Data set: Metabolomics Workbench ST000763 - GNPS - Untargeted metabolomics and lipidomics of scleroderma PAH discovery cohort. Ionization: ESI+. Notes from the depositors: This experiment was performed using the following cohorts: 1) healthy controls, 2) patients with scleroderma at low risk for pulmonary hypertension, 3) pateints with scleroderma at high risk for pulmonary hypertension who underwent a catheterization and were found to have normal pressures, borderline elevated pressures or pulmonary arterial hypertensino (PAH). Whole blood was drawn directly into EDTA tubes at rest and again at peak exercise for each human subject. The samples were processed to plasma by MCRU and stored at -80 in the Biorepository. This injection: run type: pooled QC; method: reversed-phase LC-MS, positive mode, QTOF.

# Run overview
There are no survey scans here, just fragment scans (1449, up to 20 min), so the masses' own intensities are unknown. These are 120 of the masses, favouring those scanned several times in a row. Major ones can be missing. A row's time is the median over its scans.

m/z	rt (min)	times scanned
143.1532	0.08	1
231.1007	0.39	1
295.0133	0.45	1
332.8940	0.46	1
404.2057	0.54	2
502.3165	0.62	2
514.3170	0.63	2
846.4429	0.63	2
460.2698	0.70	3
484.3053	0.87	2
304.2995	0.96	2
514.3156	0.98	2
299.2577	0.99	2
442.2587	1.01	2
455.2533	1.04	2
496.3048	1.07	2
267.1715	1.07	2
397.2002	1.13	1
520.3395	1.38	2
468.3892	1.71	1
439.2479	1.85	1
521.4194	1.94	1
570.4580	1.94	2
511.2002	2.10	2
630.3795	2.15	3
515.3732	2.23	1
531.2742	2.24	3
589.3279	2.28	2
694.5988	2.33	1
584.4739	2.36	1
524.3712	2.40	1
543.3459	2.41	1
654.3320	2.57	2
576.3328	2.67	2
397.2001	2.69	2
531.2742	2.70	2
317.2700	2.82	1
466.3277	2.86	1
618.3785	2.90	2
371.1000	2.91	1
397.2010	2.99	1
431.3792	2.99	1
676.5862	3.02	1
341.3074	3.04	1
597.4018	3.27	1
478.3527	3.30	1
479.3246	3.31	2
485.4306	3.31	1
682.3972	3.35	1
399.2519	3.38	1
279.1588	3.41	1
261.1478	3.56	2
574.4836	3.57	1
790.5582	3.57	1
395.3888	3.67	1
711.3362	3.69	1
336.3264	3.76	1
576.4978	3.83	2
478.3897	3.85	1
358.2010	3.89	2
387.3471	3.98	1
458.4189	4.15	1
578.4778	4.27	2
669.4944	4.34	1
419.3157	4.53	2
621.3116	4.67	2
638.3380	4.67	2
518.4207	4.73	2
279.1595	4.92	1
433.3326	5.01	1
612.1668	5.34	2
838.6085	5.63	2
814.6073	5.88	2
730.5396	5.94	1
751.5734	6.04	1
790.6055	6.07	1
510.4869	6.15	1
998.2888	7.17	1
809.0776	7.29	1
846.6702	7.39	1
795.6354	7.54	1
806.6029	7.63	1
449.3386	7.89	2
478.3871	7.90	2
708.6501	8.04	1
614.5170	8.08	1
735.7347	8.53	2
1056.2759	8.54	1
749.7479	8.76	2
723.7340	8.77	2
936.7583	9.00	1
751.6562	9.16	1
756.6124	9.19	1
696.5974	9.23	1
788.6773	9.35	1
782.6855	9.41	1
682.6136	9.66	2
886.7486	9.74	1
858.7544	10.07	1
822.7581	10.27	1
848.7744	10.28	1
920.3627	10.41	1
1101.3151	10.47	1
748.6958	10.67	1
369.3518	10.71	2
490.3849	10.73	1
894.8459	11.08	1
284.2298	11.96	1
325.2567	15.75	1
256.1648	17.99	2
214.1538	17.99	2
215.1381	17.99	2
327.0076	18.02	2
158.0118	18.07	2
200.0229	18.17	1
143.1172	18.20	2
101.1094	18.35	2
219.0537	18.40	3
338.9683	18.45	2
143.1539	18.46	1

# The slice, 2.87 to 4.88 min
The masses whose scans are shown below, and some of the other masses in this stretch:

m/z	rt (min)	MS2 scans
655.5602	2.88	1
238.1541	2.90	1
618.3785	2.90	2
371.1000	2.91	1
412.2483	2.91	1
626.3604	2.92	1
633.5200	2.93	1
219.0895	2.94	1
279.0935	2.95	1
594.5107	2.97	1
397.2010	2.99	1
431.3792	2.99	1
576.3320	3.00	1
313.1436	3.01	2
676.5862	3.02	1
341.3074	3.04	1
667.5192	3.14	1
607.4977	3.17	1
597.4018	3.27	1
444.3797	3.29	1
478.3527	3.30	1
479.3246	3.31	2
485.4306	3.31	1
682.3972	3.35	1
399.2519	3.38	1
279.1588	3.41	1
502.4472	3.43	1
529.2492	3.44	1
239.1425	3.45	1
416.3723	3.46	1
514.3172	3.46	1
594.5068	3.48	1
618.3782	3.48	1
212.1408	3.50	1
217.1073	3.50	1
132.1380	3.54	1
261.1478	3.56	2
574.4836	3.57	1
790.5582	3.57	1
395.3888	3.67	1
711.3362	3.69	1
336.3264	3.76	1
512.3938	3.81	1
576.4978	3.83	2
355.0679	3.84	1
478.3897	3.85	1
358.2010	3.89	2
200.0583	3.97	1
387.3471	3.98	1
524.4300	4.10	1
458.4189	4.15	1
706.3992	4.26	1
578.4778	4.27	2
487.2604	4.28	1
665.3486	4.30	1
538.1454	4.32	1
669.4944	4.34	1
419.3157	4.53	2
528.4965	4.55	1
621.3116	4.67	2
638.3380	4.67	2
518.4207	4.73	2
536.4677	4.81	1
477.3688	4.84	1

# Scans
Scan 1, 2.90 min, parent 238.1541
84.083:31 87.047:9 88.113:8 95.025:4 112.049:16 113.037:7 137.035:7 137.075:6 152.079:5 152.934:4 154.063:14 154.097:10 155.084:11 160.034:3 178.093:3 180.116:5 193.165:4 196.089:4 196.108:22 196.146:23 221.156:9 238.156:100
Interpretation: Best ion formula, uncertain: C12H20N3O2+. A better scan would help confirm this.

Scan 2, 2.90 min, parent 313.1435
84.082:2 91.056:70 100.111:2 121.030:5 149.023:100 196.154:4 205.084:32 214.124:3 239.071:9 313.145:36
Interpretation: Composition C19H21O4+; not identified further. A better scan would help confirm this.

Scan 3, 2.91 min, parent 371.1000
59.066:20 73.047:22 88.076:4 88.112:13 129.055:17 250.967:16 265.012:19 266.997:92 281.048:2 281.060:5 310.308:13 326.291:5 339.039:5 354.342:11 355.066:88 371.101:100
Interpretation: Likely siloxane background ion.

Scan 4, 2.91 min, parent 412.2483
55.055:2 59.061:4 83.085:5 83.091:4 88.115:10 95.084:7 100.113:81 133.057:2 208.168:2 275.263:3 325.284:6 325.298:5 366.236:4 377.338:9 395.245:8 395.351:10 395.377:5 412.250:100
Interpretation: Small ions: 100.113 C6H14N+, 83.085 C6H11+, 59.061 C2H7N2+. Candidate ion formulas, none certain: C25H34NO4+ 0.24. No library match.

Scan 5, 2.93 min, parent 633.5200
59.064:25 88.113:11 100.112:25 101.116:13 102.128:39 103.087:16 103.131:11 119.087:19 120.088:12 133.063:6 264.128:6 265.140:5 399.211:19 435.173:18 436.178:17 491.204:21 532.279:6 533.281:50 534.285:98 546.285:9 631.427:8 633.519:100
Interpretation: Small ions: 103.087 C4H11N2O+, 102.128 C6H16N+, 100.112 C6H14N+. No confident formula. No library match.

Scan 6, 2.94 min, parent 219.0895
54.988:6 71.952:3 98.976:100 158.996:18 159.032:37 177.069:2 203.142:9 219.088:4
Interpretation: Likely metal adduct ion.

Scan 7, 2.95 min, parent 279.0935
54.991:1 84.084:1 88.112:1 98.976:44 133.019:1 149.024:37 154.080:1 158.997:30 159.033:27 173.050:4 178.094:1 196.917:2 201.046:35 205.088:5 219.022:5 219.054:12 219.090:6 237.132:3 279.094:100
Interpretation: Composition C18H16OP+; not identified further. Some main peaks are unassigned, so the spectrum may be mixed.

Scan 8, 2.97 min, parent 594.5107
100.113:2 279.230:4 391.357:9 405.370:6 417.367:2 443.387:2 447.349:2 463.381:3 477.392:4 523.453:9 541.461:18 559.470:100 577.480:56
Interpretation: Likely formula C36H64O5 ([M+NH4]+, ion C36H68NO5+).
Peak formulas, by exact mass:
m/z 279.230 C18H31O2+
m/z 391.357 C26H47O2+
m/z 523.453 C36H59O2+
m/z 541.461 C36H61O3+
m/z 559.470 C36H63O4+
m/z 577.480 C36H65O5+

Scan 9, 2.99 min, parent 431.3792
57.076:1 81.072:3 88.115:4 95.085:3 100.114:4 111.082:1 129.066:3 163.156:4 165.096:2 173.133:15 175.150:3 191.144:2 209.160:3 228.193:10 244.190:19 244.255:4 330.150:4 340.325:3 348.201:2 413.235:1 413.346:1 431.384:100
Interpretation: Small ions: 173.133 C13H17+, 163.156 C6H19N4O+, 129.066 C5H9N2O2+, 95.085 C7H11+. No confident formula. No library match.

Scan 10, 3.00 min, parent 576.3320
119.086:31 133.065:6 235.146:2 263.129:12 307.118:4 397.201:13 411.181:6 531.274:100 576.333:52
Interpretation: Neutral losses: C2H7N to 531.274. Small ions: 119.086 C9H11+. Candidate ion formulas, none certain: C28H51NO9P+ 0.34; C35H46NO6+ 0.26. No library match.

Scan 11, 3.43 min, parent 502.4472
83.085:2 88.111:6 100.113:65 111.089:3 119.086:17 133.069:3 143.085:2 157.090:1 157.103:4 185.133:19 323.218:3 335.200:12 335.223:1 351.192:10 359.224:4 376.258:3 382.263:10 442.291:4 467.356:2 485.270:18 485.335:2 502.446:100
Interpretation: Small ions: 119.086 C9H11+, 100.113 C6H14N+. Candidate ion formulas, none certain: C29H60NO5+ 0.43. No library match.

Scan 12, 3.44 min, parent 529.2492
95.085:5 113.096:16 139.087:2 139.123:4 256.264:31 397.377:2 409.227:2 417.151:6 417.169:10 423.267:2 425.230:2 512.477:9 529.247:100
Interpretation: Small ions: 139.123 C8H15N2+, 95.085 C7H11+. No confident formula. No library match.

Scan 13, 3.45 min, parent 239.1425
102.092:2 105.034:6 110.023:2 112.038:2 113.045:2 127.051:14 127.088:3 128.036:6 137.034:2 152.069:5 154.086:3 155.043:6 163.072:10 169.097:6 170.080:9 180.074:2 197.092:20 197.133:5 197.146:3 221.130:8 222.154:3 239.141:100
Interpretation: Neutral losses: C2H2O to 197.133. Small ions: 102.092 C5H12NO+. No confident formula. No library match.

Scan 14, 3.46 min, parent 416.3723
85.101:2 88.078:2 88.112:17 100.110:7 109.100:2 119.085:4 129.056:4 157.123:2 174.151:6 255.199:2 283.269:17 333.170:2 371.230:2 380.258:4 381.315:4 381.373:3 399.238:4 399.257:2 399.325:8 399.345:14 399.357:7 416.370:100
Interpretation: Neutral losses: NH3 to 399.345. Small ions: 88.112 C5H14N+, 85.101 C6H13+. No confident formula. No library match.

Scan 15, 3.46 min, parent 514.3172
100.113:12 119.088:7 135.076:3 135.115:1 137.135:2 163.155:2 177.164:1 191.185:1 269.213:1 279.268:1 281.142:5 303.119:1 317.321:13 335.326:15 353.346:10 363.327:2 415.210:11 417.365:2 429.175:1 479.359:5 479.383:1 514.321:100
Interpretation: Small ions: 163.155 C6H19N4O+, 100.113 C6H14N+. No confident formula. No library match.

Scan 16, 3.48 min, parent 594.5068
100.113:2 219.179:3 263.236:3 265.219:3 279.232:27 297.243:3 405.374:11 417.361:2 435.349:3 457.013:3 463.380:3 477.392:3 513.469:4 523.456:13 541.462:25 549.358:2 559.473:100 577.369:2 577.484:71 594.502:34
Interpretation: Likely formula C36H64O5 ([M+NH4]+, ion C36H68NO5+).
Peak formulas, by exact mass:
m/z 279.232 C18H31O2+
m/z 405.374 C27H49O2+
m/z 513.469 C35H61O2+
m/z 541.462 C36H61O3+
m/z 559.473 C36H63O4+
m/z 577.484 C36H65O5+

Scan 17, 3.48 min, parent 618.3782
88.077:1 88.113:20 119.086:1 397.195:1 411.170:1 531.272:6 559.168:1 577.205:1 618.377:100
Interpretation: Small ions: 119.086 C9H11+, 88.077 C4H10NO+. No confident formula. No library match.

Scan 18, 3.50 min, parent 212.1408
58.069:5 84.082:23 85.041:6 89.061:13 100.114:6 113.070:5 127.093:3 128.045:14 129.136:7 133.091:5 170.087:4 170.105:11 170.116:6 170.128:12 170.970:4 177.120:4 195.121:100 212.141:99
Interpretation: Best ion formula, uncertain: C10H18N3O2+. A better scan would help confirm this.

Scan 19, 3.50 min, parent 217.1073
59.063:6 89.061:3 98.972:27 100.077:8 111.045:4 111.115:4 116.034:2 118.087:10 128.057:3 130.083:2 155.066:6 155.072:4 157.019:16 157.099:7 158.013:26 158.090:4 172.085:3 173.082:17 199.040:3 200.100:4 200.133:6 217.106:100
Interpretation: Neutral losses: CH3NO to 172.085. Small ions: 111.045 C6H7O2+, 100.077 C5H10NO+. No confident formula. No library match.

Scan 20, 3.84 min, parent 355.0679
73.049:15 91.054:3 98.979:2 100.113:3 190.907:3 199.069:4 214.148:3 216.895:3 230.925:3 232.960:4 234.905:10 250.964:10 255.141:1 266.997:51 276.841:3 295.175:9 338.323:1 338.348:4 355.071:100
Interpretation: Likely siloxane background ion.

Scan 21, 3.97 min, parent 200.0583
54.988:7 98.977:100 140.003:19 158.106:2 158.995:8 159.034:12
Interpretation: Likely calcium adduct ion: CaC7H14NO3+.

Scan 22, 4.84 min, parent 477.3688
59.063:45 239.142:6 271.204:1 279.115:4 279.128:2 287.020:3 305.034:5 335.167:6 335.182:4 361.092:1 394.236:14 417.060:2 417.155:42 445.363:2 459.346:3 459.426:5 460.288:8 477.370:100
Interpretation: Composition C28H49N2O4+; not identified further. This ion alone may not settle the call.

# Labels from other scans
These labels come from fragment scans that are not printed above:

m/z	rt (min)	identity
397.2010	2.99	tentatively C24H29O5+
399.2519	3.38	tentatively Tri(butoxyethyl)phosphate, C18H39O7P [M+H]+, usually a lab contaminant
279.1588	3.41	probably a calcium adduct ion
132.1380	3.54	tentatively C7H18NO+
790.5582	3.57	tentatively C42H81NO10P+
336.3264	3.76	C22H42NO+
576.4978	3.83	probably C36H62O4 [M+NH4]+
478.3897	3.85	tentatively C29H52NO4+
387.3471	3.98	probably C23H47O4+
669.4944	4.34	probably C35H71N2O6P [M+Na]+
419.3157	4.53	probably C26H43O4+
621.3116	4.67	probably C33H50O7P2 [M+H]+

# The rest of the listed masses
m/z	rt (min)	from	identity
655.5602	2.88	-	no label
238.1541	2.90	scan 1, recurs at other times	tentatively C12H20N3O2+ (perhaps background, or a peak's tail)
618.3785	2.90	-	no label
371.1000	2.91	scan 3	probably a siloxane background ion
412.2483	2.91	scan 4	no label
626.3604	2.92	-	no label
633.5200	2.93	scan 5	no label
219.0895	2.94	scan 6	probably a metal adduct ion
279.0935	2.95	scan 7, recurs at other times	probably C18H16OP+ (the spectrum may be mixed) (perhaps background, or a peak's tail)
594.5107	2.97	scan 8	probably C36H64O5 [M+NH4]+
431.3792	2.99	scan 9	no label
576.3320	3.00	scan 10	no label
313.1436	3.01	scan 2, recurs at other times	probably C19H21O4+ (perhaps background, or a peak's tail)
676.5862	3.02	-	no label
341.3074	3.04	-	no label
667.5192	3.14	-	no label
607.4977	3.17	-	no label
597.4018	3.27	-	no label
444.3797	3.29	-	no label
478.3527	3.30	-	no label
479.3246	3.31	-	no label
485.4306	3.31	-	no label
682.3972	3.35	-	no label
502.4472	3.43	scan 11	no label
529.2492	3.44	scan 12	no label
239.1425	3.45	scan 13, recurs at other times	no label (perhaps background, or a peak's tail)
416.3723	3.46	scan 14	no label
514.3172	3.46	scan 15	no label
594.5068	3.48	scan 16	probably C36H64O5 [M+NH4]+
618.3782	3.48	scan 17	no label
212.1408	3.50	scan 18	tentatively C10H18N3O2+
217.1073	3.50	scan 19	no label
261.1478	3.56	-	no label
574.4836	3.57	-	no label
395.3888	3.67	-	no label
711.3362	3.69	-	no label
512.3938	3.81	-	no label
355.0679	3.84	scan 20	probably a siloxane background ion
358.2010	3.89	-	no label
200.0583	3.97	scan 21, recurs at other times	probably a calcium adduct ion (perhaps background, or a peak's tail)
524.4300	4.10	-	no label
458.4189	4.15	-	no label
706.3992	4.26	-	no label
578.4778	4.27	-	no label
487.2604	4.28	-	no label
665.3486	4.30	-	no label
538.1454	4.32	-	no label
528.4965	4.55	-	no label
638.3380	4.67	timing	probably [M+NH4]+ of the molecule that gives 621.3116 (C33H50O7P2)
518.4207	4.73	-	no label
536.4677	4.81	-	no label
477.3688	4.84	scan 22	probably C28H49N2O4+

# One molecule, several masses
- At 4.67 min, 2 masses probably come from one molecule, C33H50O7P2: 621.3116 [M+H]+ and 638.3380 [M+NH4]+.